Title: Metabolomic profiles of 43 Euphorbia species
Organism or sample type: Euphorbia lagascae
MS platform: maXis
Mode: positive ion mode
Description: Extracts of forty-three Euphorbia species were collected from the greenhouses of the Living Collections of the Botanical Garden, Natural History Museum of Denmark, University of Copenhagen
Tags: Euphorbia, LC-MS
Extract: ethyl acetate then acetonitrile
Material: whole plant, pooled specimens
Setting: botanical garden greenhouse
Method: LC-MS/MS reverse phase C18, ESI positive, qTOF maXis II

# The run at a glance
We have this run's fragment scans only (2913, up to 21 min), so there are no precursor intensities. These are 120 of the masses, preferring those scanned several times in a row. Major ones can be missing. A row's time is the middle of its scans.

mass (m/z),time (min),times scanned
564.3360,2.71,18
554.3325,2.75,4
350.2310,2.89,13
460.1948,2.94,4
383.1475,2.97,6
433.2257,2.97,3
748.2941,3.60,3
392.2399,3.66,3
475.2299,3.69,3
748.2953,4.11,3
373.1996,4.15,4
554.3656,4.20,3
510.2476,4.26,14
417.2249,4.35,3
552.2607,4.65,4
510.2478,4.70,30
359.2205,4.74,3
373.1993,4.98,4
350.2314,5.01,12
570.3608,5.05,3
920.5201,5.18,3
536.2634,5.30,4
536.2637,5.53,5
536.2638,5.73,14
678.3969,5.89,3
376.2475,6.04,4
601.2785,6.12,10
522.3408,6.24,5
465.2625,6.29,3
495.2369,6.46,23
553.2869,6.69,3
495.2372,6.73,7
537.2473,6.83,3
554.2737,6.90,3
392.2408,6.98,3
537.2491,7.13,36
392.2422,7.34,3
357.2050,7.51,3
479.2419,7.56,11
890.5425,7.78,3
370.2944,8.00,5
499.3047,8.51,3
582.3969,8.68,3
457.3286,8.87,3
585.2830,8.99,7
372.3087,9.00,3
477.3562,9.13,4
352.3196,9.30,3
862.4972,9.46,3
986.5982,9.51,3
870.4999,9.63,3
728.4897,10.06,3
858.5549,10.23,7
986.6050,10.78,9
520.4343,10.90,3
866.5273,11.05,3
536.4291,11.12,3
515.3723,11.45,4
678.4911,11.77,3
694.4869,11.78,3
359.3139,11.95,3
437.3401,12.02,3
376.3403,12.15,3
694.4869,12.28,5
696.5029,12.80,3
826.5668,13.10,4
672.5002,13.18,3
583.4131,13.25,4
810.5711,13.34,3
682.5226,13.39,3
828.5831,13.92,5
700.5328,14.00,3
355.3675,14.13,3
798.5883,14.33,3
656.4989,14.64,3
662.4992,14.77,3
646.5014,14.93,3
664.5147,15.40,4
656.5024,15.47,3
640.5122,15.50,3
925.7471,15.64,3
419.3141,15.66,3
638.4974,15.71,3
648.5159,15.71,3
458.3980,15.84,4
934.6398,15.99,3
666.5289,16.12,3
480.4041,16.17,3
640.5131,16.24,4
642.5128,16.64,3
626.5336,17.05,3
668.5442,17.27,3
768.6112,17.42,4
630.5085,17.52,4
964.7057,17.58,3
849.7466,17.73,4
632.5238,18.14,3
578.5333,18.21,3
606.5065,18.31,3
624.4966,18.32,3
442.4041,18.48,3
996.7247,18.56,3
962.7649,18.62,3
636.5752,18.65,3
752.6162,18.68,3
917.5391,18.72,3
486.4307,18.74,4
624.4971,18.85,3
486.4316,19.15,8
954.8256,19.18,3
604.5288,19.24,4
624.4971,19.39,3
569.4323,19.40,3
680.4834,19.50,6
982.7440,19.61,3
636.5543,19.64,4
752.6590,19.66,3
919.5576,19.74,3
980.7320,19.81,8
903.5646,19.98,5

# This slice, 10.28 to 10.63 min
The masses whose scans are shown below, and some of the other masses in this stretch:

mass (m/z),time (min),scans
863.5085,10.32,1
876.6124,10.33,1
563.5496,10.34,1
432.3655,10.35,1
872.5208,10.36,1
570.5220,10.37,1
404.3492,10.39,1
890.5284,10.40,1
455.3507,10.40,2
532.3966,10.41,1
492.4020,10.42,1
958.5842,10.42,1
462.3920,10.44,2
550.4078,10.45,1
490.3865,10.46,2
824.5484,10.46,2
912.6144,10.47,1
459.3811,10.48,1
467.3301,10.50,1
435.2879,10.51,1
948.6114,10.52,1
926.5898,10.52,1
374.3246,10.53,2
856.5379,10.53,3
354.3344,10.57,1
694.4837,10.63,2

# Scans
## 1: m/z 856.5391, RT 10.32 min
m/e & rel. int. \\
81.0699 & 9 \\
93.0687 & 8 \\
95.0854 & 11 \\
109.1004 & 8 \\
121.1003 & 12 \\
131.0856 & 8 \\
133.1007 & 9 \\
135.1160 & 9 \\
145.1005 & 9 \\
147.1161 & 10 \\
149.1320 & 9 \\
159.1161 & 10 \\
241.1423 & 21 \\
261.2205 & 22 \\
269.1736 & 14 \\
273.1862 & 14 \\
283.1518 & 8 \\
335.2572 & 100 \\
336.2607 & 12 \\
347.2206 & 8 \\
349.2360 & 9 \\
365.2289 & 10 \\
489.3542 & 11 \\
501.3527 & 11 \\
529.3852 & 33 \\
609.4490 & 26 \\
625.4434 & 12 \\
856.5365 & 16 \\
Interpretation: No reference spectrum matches. Formula: undetermined. Low-mass fragments fit 159.1161 C12H15+, 145.1005 C11H13+, 109.1004 C8H13+, 95.0854 C7H11+, 93.0687 C7H9+, 81.0699 C6H9+.

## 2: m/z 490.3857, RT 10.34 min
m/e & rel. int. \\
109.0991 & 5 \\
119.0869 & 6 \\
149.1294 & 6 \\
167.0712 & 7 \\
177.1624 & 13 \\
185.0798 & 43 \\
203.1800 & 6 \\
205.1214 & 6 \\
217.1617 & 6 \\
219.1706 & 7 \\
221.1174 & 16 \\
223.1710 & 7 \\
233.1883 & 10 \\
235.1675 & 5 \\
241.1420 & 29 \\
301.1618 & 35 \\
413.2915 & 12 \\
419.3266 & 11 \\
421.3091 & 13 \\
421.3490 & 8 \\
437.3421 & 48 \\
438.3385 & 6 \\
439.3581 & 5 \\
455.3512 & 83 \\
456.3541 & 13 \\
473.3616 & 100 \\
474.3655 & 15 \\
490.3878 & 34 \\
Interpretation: Best ion formula, uncertain: C30H52NO4+. A better scan would help confirm this.

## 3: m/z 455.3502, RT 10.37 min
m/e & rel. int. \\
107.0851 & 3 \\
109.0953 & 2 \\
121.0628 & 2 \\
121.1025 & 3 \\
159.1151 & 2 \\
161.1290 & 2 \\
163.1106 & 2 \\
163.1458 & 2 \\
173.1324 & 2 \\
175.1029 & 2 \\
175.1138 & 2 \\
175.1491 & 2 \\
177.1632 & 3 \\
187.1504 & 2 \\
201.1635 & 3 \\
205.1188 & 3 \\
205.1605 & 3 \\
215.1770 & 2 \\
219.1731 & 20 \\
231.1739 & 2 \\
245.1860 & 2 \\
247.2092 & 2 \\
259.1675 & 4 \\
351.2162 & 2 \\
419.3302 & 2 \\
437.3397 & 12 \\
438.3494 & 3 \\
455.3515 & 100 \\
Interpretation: Composition C30H47O3+; not identified further.
Fragment ions:
- 107.0851: C8H11+
- 159.1151: C12H15+
- 163.1106: C11H15O+
- 177.1632: C13H21+
- 215.1770: C16H23+
- 219.1731: C15H23O+
- 259.1675: C17H23O2+
- 437.3397: C30H45O2+ (loss of H2O)
- 455.3515: C30H47O3+ (precursor)

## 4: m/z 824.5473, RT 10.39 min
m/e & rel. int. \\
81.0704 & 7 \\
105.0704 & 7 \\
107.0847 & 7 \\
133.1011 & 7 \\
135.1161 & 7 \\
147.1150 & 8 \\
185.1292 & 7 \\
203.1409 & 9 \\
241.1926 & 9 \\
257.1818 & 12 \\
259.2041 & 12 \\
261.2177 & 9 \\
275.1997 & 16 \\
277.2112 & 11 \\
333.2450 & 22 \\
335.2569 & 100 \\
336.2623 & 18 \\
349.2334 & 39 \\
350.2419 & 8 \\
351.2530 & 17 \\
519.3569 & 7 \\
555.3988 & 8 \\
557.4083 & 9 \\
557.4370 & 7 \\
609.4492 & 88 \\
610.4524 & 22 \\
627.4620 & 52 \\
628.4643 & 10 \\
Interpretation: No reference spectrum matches. Formula: undetermined. Low-mass fragments fit 107.0847 C8H11+.

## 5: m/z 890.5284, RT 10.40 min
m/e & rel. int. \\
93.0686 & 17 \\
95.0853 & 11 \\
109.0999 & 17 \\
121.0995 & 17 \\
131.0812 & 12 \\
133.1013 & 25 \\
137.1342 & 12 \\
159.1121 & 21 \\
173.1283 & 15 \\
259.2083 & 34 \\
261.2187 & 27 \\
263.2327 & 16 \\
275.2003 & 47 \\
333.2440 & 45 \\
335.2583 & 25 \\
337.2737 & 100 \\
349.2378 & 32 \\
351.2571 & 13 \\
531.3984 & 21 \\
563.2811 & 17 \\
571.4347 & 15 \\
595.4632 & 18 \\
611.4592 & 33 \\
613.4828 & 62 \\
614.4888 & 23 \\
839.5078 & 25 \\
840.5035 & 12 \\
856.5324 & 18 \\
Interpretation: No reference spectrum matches. Formula: undetermined. Low-mass fragments fit 109.0999 C8H13+, 95.0853 C7H11+, 93.0686 C7H9+.

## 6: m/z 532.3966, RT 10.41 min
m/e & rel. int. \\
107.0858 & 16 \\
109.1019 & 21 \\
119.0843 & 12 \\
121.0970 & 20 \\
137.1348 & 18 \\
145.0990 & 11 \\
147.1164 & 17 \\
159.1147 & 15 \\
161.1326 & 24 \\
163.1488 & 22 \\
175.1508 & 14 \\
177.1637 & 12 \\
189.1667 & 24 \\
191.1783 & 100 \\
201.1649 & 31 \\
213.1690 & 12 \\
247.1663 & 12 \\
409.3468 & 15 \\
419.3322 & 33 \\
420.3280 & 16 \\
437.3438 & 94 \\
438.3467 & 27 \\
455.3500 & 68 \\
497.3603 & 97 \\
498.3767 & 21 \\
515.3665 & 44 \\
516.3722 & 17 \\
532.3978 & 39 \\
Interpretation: Composition C32H54NO5+; not identified further.

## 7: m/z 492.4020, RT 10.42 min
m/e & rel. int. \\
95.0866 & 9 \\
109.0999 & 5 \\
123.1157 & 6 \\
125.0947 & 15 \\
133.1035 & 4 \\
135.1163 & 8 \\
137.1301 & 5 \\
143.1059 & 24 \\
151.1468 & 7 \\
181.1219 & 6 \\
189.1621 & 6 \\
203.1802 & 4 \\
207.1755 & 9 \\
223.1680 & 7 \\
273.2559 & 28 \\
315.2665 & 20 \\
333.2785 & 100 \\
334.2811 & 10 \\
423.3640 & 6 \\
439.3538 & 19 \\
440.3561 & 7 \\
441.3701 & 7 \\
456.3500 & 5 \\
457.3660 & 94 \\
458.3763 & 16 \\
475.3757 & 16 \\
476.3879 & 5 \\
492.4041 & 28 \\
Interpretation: Ion C30H54NO4+, likely [M+NH4]+ of C30H50O4; structure open.
Structure candidates for C30H50O4 [M+NH4]+, most likely first:
- eichlerianic acid, C=C(C)C1CCC2(C)C(CCC3C(C4(C)CCC(C(C)(C)O)O4)CCC32C)C1(C)CCC(=O)O 0.27
- not listed 0.73
Fragment ions:
- 109.0999: C8H13+
- 123.1157: C9H15+
- 125.0947: C8H13O+
- 143.1059: C8H15O2+
- 151.1468: C11H19+
- 181.1219: C11H17O2+
- 189.1621: C14H21+
- 223.1680: C14H23O2+
- 273.2559: C20H33+
- 315.2665: C22H35O+
- 439.3538: C30H47O2+ (loss of 2 H2O + NH3)
- 457.3660: C30H49O3+ (loss of H2O + NH3)
- 475.3757: C30H51O4+ (loss of NH3)
- 492.4041: C30H54NO4+ (precursor)

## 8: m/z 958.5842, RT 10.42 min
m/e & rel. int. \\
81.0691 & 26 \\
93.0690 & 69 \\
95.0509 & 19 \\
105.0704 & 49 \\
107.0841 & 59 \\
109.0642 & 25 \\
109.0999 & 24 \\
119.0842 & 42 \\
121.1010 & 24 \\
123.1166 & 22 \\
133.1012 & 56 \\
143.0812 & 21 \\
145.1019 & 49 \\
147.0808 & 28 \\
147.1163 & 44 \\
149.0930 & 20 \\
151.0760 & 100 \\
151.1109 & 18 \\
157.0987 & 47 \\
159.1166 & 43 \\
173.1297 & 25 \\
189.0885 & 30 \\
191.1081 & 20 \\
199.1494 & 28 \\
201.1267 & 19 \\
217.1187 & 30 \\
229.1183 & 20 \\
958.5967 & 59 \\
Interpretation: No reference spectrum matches. Formula: undetermined. Low-mass fragments fit 151.1109 C10H15O+, 123.1166 C9H15+, 119.0842 C9H11+, 109.0999 C8H13+, 109.0642 C7H9O+, 107.0841 C8H11+, 93.0690 C7H9+, 81.0691 C6H9+.

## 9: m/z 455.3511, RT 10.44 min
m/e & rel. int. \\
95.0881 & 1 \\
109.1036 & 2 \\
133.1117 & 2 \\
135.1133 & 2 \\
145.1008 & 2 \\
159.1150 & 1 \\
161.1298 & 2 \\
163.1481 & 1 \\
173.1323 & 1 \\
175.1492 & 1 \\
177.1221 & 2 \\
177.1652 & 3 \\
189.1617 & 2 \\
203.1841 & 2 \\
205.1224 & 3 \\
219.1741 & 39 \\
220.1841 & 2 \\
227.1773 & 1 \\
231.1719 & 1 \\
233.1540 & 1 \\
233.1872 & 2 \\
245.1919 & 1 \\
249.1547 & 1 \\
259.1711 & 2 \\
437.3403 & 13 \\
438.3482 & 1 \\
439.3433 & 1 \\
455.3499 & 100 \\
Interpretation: Composition C30H47O3+; not identified further.

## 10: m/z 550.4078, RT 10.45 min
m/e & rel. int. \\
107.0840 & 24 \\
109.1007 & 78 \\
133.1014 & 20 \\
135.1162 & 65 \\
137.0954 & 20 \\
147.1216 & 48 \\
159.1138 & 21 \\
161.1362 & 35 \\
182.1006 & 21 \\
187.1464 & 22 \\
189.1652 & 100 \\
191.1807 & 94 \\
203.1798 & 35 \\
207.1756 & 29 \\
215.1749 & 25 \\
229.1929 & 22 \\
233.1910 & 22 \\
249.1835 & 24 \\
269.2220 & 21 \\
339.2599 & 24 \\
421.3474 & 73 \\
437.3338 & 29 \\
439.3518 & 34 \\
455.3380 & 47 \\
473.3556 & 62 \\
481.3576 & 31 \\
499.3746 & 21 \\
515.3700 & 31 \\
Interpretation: Best ion formula, uncertain: C32H56NO6+.

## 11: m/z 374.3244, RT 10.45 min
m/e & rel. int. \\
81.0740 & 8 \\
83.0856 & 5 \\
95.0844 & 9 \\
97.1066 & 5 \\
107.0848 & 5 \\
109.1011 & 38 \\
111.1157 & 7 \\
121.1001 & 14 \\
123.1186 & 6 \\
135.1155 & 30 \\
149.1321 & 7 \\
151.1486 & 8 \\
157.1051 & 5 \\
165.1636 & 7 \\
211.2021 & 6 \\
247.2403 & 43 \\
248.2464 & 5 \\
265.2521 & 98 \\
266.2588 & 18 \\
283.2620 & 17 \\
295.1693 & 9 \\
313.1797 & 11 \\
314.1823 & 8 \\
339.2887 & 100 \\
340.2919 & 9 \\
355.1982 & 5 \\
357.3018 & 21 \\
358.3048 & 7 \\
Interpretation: Composition C21H44NO4+; not identified further.

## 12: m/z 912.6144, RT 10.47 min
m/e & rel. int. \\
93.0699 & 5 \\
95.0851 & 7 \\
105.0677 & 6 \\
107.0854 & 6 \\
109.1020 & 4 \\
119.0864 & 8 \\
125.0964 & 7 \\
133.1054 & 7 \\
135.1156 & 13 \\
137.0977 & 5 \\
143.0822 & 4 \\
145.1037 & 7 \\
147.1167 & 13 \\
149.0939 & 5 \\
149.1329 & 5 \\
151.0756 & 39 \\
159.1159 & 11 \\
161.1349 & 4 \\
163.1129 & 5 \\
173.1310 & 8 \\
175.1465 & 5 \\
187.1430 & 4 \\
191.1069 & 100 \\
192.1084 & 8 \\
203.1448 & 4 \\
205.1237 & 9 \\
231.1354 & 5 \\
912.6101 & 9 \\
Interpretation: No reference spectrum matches. Formula: undetermined. Low-mass fragments fit 173.1310 C13H17+, 159.1159 C12H15+, 107.0854 C8H11+, 95.0851 C7H11+, 93.0699 C7H9+.

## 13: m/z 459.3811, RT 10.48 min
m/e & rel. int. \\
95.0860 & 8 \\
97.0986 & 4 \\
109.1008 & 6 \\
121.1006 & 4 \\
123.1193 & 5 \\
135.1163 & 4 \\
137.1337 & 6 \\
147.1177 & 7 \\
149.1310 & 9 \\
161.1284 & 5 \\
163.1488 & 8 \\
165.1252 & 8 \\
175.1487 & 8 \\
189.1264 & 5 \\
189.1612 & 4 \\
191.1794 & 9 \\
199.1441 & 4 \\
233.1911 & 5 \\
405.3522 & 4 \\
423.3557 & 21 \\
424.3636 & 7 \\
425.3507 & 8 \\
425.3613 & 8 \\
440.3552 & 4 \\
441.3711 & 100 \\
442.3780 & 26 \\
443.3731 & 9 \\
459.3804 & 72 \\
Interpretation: Best ion formula, uncertain: C30H51O3+. Another ion of the same compound would help confirm this.
Fragment ions:
- 109.1008: C8H13+
- 165.1252: C11H17O+
- 189.1264: C13H17O+
- 441.3711: C30H49O2+ (loss of H2O)
- 442.3780: C30H50O2+•
- 459.3804: C30H51O3+ (precursor)

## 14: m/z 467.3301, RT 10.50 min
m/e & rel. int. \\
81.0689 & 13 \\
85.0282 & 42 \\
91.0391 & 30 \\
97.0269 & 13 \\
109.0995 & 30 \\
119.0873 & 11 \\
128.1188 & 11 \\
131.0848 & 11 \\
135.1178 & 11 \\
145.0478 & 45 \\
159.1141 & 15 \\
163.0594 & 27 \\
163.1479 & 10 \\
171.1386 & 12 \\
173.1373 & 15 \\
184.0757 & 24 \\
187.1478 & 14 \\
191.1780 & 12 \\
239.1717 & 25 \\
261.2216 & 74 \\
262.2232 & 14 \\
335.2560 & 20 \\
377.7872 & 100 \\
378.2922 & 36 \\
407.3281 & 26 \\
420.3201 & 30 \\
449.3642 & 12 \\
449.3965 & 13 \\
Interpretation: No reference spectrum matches. Formula: undetermined. Low-mass fragments fit 131.0848 C10H11+, 109.0995 C8H13+, 91.0391 C3H7O3+, 85.0282 C4H5O2+, 81.0689 C6H9+.

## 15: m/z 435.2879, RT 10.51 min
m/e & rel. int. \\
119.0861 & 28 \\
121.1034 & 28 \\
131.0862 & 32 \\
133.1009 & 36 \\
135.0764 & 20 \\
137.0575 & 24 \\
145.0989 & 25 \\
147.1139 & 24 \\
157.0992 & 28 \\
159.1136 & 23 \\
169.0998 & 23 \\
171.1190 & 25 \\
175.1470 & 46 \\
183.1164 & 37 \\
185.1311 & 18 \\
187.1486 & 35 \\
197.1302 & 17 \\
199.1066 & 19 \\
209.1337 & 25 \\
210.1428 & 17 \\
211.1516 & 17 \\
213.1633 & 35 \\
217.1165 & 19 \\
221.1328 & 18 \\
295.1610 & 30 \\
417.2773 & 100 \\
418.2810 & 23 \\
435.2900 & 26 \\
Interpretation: Best ion formula, uncertain: C29H39O3+.

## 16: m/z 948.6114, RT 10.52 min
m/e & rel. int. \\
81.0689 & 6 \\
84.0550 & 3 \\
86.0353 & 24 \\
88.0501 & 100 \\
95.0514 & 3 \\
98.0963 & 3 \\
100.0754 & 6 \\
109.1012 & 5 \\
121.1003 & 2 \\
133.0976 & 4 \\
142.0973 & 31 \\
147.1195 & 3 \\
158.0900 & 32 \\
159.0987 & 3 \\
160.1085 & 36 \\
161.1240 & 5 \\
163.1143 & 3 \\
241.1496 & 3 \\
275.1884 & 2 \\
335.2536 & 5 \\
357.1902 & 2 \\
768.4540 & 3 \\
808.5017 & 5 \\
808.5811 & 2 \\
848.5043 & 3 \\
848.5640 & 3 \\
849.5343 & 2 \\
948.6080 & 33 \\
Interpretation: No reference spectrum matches. Formula: undetermined. Low-mass fragments fit 100.0754 C5H10NO+, 81.0689 C6H9+.

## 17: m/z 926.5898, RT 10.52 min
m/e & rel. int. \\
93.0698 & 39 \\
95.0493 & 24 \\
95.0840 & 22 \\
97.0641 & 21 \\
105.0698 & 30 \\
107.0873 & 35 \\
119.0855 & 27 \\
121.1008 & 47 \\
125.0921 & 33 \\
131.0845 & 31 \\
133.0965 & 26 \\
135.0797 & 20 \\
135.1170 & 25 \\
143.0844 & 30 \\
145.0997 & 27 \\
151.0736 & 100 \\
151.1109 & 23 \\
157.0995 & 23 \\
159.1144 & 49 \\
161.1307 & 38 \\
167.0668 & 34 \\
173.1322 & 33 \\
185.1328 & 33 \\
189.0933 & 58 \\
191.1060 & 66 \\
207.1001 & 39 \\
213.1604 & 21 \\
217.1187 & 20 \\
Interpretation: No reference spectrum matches. Formula: undetermined. Low-mass fragments fit 157.0995 C12H13+, 151.1109 C10H15O+, 145.0997 C11H13+, 143.0844 C11H11+, 135.0797 C9H11O+, 131.0845 C10H11+, 119.0855 C9H11+, 105.0698 C8H9+, 97.0641 C6H9O+, 95.0840 C7H11+, 95.0493 C6H7O+, 93.0698 C7H9+.

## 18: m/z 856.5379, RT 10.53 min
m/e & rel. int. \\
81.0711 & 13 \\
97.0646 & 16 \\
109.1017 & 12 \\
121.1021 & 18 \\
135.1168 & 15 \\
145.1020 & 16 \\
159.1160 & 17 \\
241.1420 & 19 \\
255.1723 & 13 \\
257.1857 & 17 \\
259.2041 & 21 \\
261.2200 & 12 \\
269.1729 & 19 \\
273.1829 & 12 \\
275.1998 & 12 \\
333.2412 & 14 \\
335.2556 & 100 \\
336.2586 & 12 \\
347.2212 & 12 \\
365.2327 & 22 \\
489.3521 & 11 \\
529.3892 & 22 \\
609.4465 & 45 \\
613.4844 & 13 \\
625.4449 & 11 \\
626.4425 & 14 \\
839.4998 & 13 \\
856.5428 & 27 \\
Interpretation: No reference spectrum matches. Formula: undetermined. Low-mass fragments fit 159.1160 C12H15+, 97.0646 C6H9O+.

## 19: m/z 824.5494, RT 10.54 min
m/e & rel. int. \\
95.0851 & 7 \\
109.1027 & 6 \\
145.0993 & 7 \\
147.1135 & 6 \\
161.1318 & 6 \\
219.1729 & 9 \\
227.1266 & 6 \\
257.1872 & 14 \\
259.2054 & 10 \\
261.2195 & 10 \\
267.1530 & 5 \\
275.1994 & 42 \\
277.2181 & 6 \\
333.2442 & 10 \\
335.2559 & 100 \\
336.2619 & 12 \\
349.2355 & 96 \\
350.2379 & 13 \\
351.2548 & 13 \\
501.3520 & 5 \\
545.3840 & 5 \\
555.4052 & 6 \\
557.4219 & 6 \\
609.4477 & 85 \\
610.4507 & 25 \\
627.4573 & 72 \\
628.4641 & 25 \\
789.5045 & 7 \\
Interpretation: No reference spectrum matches. Formula: undetermined. Low-mass fragments fit 145.0993 C11H13+, 95.0851 C7H11+.

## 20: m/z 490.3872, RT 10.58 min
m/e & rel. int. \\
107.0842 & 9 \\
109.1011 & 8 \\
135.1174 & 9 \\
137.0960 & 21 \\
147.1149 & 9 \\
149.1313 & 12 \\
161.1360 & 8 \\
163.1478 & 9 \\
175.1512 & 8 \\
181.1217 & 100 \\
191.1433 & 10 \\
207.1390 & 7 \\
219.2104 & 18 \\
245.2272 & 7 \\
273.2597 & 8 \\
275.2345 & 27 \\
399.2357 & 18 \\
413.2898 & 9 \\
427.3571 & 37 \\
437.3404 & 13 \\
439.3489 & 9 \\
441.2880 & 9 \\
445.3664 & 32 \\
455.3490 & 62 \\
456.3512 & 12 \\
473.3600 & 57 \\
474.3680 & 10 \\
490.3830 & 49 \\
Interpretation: Composition C30H52NO4+; not identified further.
Fragment ions:
- 107.0842: C8H11+
- 109.1011: C8H13+
- 137.0960: C9H13O+
- 163.1478: C12H19+
- 181.1217: C11H17O2+
- 275.2345: C19H31O+
- 437.3404: C30H45O2+ (loss of 2 H2O + NH3)
- 445.3664: C29H49O3+ (loss of CH3NO)
- 455.3490: C30H47O3+ (loss of H2O + NH3)
- 473.3600: C30H49O4+ (loss of NH3)
- 490.3830: C30H52NO4+ (precursor)

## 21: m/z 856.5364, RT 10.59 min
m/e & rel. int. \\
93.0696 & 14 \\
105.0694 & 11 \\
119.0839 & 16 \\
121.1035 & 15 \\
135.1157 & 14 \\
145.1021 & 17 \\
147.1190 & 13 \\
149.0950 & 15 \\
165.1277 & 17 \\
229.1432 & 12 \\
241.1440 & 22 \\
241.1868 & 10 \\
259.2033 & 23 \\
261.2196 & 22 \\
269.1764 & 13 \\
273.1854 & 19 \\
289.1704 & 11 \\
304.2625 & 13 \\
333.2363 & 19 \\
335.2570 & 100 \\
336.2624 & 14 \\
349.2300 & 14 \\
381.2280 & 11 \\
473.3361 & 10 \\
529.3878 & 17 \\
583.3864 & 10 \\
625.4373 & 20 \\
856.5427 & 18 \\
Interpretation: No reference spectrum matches. Formula: undetermined. Low-mass fragments fit 149.0950 C10H13O+, 119.0839 C9H11+, 105.0694 C8H9+, 93.0696 C7H9+.

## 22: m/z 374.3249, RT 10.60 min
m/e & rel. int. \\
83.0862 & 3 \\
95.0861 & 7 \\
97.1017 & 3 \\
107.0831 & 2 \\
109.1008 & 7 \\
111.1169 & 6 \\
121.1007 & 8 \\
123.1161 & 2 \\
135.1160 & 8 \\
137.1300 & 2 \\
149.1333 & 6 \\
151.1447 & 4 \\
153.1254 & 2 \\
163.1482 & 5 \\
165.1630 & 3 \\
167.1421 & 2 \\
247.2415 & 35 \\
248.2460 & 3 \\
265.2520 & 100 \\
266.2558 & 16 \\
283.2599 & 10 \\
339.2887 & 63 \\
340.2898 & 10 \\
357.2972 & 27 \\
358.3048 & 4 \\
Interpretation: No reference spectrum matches. Formula: undetermined. Precursor loses NH3 to 357.2972. Low-mass fragments fit 109.1008 C8H13+.

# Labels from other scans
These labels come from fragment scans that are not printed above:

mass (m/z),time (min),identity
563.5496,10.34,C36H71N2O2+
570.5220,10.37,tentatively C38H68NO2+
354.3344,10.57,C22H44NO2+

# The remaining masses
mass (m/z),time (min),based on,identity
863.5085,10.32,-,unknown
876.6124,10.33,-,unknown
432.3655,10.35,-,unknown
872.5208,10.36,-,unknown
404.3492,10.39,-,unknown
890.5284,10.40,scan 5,unknown
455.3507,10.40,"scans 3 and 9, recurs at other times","C30H47O3+ (perhaps background, or a peak's tail)"
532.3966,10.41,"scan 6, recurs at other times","probably C32H54NO5+ (perhaps background, or a peak's tail)"
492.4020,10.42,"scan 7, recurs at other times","probably C30H50O4 [M+NH4]+ (perhaps background, or a peak's tail)"
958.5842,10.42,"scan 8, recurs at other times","unknown (perhaps background, or a peak's tail)"
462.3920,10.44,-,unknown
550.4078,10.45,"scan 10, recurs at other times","tentatively C32H56NO6+ (perhaps background, or a peak's tail)"
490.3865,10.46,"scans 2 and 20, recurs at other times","tentatively C30H52NO4+ (perhaps background, or a peak's tail)"
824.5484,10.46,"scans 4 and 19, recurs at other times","unknown (perhaps background, or a peak's tail)"
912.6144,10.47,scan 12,unknown
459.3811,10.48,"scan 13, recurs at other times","tentatively C30H51O3+ (perhaps background, or a peak's tail)"
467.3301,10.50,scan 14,unknown
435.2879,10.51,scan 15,tentatively C29H39O3+
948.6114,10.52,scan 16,unknown
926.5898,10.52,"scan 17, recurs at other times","unknown (perhaps background, or a peak's tail)"
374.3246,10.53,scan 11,probably C21H44NO4+
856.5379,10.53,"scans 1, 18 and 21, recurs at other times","unknown (perhaps background, or a peak's tail)"
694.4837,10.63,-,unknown